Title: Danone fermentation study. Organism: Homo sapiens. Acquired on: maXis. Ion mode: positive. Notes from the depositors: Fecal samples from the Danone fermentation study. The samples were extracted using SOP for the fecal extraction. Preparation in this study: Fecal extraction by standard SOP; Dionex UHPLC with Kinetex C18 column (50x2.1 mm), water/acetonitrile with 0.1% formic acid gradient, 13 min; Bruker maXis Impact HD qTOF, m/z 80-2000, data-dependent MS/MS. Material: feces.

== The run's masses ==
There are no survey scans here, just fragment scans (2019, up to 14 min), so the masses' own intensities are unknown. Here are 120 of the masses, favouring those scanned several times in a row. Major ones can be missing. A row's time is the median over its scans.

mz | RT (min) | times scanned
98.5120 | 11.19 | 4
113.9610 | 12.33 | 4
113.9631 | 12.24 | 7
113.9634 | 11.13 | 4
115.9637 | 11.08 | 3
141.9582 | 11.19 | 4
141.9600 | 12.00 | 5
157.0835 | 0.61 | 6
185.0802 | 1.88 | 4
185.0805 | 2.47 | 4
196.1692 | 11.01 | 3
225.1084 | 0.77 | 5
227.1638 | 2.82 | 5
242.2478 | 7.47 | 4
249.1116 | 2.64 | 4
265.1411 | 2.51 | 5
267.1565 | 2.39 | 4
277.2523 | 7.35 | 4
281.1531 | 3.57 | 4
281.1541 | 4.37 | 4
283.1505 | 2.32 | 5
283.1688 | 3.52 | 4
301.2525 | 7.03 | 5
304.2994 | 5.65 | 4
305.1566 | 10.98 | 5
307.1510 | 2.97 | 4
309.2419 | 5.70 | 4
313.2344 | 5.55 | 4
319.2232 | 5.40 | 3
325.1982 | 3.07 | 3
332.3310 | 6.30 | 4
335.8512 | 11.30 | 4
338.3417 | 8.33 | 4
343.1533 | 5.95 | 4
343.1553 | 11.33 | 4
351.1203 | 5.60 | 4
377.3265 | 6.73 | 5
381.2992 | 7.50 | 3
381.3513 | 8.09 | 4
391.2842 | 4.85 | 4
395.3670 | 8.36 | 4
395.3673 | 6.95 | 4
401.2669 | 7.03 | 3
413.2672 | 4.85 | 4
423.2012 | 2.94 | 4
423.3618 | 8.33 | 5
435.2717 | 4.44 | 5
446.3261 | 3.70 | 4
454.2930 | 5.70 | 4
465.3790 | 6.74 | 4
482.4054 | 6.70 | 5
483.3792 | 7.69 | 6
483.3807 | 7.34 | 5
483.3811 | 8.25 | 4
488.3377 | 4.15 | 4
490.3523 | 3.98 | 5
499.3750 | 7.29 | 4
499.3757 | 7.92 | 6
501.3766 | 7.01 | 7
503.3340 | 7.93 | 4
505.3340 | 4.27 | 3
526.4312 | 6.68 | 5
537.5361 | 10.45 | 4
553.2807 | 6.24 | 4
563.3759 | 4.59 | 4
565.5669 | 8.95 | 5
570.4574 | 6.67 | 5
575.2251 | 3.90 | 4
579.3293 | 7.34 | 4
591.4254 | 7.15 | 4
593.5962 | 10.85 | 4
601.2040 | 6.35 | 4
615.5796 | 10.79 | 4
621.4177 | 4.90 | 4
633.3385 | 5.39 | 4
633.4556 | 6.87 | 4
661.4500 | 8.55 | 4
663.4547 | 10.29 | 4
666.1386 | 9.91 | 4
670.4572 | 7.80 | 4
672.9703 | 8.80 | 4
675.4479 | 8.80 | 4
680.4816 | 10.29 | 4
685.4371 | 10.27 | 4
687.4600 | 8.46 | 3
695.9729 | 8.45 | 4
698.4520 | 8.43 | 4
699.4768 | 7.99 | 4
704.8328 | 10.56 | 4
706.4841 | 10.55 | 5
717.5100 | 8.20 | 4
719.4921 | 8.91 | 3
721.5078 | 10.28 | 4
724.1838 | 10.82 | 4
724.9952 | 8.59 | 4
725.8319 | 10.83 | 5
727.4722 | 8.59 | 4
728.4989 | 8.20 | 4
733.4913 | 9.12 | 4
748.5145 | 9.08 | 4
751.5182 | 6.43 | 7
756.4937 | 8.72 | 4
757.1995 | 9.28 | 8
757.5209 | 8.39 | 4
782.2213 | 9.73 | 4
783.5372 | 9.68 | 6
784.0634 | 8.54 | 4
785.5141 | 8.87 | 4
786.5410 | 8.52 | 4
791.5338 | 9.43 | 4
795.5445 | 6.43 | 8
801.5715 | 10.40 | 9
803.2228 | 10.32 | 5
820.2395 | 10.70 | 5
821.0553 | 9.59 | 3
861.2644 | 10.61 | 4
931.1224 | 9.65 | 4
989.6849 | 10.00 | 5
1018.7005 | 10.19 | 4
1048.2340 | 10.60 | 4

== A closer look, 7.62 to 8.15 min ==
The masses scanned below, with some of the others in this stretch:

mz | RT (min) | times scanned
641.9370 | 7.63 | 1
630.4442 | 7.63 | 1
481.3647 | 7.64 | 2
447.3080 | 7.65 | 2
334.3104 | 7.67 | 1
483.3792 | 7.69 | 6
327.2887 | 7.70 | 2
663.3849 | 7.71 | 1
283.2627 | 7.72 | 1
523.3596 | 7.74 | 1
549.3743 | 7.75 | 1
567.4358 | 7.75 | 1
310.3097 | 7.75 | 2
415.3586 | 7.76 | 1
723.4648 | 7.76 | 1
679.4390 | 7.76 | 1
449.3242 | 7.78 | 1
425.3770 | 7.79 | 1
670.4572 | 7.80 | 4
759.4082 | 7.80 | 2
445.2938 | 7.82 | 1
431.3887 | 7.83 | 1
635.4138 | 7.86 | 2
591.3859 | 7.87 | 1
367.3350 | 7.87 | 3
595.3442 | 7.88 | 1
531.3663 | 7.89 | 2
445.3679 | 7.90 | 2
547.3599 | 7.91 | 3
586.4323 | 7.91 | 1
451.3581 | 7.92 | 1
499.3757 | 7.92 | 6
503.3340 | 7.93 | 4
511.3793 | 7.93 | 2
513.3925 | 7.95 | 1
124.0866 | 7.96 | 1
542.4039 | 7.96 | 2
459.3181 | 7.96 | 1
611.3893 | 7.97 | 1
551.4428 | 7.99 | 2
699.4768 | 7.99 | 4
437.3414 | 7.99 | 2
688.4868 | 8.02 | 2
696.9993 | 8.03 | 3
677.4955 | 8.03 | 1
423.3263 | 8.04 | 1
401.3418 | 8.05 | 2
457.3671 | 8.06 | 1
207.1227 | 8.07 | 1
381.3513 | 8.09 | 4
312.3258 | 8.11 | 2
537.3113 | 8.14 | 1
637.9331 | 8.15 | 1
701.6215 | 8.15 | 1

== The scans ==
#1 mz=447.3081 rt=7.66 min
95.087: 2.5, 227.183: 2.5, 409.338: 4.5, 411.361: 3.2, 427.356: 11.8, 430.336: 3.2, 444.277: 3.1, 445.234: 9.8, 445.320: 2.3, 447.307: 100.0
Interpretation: Best ion formula, uncertain: C25H44NaO5+. This scan alone may not settle the call.

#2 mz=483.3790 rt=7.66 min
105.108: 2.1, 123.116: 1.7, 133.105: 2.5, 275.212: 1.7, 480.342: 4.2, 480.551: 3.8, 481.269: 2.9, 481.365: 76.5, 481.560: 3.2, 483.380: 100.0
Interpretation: Best ion formula, uncertain: C30H52NaO3+. This scan alone may not settle the call.

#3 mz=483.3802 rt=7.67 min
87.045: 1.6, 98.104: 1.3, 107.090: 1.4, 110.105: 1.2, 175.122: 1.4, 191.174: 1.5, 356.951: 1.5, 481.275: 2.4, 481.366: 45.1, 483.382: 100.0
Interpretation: Best ion formula, uncertain: C30H52NaO3+.

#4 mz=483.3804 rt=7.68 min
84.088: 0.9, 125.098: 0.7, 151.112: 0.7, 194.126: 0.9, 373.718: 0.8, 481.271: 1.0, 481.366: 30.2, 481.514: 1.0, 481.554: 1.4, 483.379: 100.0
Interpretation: Best ion formula, uncertain: C30H52NaO3+.

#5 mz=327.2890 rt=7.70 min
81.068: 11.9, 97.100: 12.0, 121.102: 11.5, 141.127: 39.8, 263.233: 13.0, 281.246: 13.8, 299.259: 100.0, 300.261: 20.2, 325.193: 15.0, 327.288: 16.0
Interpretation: Best ion formula, uncertain: C20H39O3+. This scan alone may not settle the call. (p = 0.81).
Fragment ions:
- 97.100 C7H13+
- 121.102 C9H13+
- 141.127 C9H17O+
- 281.246 C18H33O2+ loss of C2H6O
- 299.259 C18H35O3+ loss of C2H4
- 327.288 C20H39O3+ (precursor)
Chance of each structure for C20H38O3 [M+H]+:
- ethyl 8-(3-octyloxiran-2-yl)octanoate, CCCCCCCCC1OC1CCCCCCCC(=O)OCC 7%
- ethyl 3-oxooctadecanoate, CCCCCCCCCCCCCCCC(=O)CC(=O)OCC 4%
- not listed 89%

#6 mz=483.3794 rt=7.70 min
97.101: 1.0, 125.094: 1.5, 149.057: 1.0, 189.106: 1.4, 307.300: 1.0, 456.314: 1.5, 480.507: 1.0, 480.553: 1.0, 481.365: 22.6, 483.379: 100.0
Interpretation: Best ion formula, uncertain: C30H52NaO3+. This scan alone may not settle the call.

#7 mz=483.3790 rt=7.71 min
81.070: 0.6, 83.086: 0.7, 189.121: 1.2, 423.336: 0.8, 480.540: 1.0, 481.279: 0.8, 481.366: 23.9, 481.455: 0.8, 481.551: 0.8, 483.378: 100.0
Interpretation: Best ion formula, uncertain: C30H52NaO3+. This scan alone may not settle the call.

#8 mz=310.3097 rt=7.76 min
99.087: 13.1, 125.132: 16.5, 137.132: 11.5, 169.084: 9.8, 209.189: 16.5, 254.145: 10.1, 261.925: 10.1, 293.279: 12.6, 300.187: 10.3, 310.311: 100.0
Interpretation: Best ion formula, uncertain: C20H40NO+.

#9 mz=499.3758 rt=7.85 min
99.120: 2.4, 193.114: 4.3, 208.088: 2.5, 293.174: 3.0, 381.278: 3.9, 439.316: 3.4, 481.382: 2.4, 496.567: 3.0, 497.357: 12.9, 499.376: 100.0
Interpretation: Best ion formula, uncertain: C30H52NaO4+. This scan alone may not settle the call.

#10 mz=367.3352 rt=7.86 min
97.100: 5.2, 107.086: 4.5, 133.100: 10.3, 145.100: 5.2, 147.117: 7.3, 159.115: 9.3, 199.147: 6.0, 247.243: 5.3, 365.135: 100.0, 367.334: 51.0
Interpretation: Ion formula C27H43+; adduct and structure open. This scan alone may not settle the call. Much of the strong signal is not assigned to this ion.

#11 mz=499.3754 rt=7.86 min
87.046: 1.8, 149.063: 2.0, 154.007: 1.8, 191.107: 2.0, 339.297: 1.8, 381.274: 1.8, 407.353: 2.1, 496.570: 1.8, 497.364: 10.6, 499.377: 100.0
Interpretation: Best ion formula, uncertain: C30H52NaO4+.

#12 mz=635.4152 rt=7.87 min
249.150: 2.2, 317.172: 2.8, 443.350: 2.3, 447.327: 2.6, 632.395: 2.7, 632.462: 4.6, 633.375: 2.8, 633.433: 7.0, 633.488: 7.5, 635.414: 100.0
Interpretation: Unknown.

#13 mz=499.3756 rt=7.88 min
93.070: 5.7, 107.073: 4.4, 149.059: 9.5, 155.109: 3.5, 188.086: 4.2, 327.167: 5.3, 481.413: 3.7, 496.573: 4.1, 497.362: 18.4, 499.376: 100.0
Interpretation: Best ion formula, uncertain: C30H52NaO4+. This scan alone may not settle the call.

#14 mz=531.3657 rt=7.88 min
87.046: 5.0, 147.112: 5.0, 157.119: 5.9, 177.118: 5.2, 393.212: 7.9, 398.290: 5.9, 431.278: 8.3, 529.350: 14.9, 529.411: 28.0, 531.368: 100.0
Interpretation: Best ion formula, uncertain: C30H52NaO6+.

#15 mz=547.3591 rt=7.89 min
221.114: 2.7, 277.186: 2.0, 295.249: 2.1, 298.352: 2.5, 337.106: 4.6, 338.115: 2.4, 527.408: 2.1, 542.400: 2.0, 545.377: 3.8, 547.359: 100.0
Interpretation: Best ion formula, uncertain: C30H52NaO7+. This ion alone may not settle the call.

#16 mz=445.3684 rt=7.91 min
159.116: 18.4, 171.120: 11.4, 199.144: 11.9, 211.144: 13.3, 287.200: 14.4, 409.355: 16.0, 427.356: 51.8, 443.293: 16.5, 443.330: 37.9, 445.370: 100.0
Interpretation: Best ion formula, uncertain: C29H49O3+.

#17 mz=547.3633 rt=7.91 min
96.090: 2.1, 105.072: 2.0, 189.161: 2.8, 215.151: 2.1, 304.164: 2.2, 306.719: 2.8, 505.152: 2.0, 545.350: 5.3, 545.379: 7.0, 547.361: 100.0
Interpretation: Best ion formula, uncertain: C30H52NaO7+. This ion alone may not settle the call.

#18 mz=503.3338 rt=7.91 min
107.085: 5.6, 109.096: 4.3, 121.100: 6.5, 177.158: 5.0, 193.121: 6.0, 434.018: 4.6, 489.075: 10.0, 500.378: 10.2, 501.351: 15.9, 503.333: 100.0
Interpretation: By mass alone: 107.085 C8H11+.

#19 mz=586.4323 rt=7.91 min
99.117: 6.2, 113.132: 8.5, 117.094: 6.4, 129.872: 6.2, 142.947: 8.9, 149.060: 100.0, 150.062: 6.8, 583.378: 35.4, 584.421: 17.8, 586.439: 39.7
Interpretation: By mass alone: 113.132 C8H17+, 99.117 C7H15+.

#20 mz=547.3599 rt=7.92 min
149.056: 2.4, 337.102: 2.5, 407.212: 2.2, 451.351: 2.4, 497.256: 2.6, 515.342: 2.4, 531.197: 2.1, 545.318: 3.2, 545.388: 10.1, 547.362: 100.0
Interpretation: Best ion formula, uncertain: C30H52NaO7+. This ion alone may not settle the call.

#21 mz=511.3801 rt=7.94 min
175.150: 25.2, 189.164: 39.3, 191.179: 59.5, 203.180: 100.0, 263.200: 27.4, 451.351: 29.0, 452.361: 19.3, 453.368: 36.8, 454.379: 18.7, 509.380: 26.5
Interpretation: Ion formula C33H51O4+; adduct and structure open. This scan alone may not settle the call.

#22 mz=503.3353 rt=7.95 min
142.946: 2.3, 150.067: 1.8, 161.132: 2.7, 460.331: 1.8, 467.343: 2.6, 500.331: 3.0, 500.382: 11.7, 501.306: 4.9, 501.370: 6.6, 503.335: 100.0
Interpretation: Precursor loses HNCO to 460.331. By mass alone: 161.132 C12H17+.

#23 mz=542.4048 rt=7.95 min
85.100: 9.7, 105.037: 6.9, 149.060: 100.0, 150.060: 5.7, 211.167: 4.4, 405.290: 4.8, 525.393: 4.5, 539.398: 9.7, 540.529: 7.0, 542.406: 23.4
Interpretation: Best ion formula, uncertain: C30H56NO7+. (p = 0.84).
Fragment ions:
- 149.060 C9H9O2+
- 542.406 C30H56NO7+ (precursor)

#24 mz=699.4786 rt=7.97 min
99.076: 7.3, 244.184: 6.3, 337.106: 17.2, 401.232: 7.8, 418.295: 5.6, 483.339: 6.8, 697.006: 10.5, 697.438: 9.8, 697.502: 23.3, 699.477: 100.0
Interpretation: Best ion formula, uncertain: C40H68NaO8+. This ion alone may not settle the call.

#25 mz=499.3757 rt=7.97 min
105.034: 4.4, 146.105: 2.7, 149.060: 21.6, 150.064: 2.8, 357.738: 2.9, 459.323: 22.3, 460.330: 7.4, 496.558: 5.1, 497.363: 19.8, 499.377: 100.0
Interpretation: Best ion formula, uncertain: C30H52NaO4+. This scan alone may not settle the call.

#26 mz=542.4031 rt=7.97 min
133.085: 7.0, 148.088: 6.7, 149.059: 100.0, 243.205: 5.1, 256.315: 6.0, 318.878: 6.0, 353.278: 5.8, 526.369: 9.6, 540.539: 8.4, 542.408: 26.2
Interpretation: Best ion formula, uncertain: C30H56NO7+. This scan alone may not settle the call. (p = 0.82).
Fragment ions:
- 149.059 C9H9O2+
- 542.408 C30H56NO7+ (precursor)

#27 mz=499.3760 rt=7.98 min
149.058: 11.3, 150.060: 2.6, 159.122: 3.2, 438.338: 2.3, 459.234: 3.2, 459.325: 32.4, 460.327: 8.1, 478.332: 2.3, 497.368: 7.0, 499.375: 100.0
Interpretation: Best ion formula, uncertain: C30H52NaO4+. This scan alone may not settle the call.

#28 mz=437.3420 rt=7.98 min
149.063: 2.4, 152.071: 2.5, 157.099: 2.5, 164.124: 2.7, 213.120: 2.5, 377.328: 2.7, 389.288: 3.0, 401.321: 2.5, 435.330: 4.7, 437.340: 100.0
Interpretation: Best ion formula, uncertain: C30H45O2+. This scan alone may not settle the call.

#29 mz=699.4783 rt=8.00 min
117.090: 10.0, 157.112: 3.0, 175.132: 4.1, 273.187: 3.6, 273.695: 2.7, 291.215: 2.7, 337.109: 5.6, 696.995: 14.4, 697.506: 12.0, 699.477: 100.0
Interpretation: Best ion formula, uncertain: C40H68NaO8+. This ion alone may not settle the call.

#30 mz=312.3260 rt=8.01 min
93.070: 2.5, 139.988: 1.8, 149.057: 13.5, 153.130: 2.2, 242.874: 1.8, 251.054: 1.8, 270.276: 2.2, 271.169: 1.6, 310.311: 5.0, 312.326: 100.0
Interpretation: Best ion formula, uncertain: C20H42NO+.

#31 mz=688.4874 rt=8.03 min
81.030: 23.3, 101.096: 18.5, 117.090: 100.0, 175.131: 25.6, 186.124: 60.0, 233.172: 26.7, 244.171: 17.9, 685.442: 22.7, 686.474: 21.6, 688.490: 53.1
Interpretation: By mass alone: 101.096 C6H13O+.

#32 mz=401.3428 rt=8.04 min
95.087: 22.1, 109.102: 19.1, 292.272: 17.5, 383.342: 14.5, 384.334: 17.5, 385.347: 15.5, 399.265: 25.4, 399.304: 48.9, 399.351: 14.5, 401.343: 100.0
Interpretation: Ion formula C27H45O2+; adduct and structure open. This scan alone may not settle the call. Much of the strong signal is not assigned to this ion.

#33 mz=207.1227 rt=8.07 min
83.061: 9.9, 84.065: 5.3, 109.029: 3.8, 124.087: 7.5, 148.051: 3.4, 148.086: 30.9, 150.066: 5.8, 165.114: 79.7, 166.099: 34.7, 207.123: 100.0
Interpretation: Ion formula C10H15N4O+; adduct and structure open. (p = 0.92).
Fragment ions:
- 83.061 C4H7N2+
- 124.087 C6H10N3+ loss of C4H5NO
- 148.051 C7H6N3O+ loss of C3H9N
- 148.086 C8H10N3+ loss of C2H5NO
- 150.066 C7H8N3O+ loss of C3H7N
- 165.114 C8H13N4+ loss of C2H2O
- 207.123 C10H15N4O+ (precursor)

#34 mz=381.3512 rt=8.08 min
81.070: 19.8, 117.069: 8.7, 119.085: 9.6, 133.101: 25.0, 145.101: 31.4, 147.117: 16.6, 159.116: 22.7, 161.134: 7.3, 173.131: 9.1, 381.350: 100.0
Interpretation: Best ion formula, uncertain: C28H45+. (p = 0.67).
Fragment ions:
- 81.070 C6H9+
- 117.069 C9H9+
- 119.085 C9H11+
- 133.101 C10H13+
- 145.101 C11H13+
- 147.117 C11H15+
- 159.116 C12H15+
- 381.350 C28H45+ (precursor)

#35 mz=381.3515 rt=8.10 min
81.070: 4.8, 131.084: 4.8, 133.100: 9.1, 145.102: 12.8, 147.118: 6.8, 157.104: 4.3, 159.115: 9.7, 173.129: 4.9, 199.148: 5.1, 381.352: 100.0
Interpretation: Best ion formula, uncertain: C28H45+. This scan alone may not settle the call.

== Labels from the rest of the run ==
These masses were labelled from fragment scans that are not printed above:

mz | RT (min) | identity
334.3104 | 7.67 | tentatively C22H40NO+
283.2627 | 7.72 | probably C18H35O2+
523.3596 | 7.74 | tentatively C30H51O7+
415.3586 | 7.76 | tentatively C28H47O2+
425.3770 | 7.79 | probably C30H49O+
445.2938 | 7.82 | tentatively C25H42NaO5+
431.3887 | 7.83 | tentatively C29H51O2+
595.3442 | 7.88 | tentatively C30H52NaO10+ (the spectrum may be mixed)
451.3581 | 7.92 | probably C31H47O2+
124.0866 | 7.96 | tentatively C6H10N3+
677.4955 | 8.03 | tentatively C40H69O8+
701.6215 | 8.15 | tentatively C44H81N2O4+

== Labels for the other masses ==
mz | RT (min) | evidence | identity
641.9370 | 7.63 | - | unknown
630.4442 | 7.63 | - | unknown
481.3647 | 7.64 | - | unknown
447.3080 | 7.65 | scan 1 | tentatively C25H44NaO5+
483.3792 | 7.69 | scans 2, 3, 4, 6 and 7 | tentatively C30H52NaO3+
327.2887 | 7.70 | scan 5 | tentatively C20H39O3+
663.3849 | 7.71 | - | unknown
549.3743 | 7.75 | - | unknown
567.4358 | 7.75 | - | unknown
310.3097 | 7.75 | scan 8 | tentatively C20H40NO+
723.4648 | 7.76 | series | likely an ethoxylated polymer, one of a series with steps of C2H4O
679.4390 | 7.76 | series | likely an ethoxylated polymer, one of a series with steps of C2H4O
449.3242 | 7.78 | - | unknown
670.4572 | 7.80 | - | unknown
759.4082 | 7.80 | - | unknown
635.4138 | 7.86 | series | likely an ethoxylated polymer, one of a series with steps of C2H4O
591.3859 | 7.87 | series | likely an ethoxylated polymer, one of a series with steps of C2H4O
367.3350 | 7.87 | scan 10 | probably C27H43+ (the spectrum may be mixed)
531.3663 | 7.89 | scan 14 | tentatively C30H52NaO6+
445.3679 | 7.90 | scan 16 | tentatively C29H49O3+
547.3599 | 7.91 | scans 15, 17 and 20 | tentatively C30H52NaO7+, in a PEG-type series, so probably a contaminant
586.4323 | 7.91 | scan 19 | unknown
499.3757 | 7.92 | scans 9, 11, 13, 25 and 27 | tentatively C30H52NaO4+
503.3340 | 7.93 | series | likely an ethoxylated polymer, one of a series with steps of C2H4O
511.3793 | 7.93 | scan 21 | probably C33H51O4+
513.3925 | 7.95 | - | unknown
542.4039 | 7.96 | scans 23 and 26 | tentatively C30H56NO7+
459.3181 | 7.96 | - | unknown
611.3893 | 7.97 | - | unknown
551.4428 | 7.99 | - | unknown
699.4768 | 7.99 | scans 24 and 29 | tentatively C40H68NaO8+
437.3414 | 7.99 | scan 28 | tentatively C30H45O2+
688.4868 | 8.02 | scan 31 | unknown
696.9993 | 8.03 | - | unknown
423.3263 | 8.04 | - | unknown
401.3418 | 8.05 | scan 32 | probably C27H45O2+ (the spectrum may be mixed)
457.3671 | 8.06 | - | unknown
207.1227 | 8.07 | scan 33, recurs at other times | C10H15N4O+ (perhaps background, or a peak's tail)
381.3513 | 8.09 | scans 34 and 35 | tentatively C28H45+
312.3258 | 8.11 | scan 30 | tentatively C20H42NO+
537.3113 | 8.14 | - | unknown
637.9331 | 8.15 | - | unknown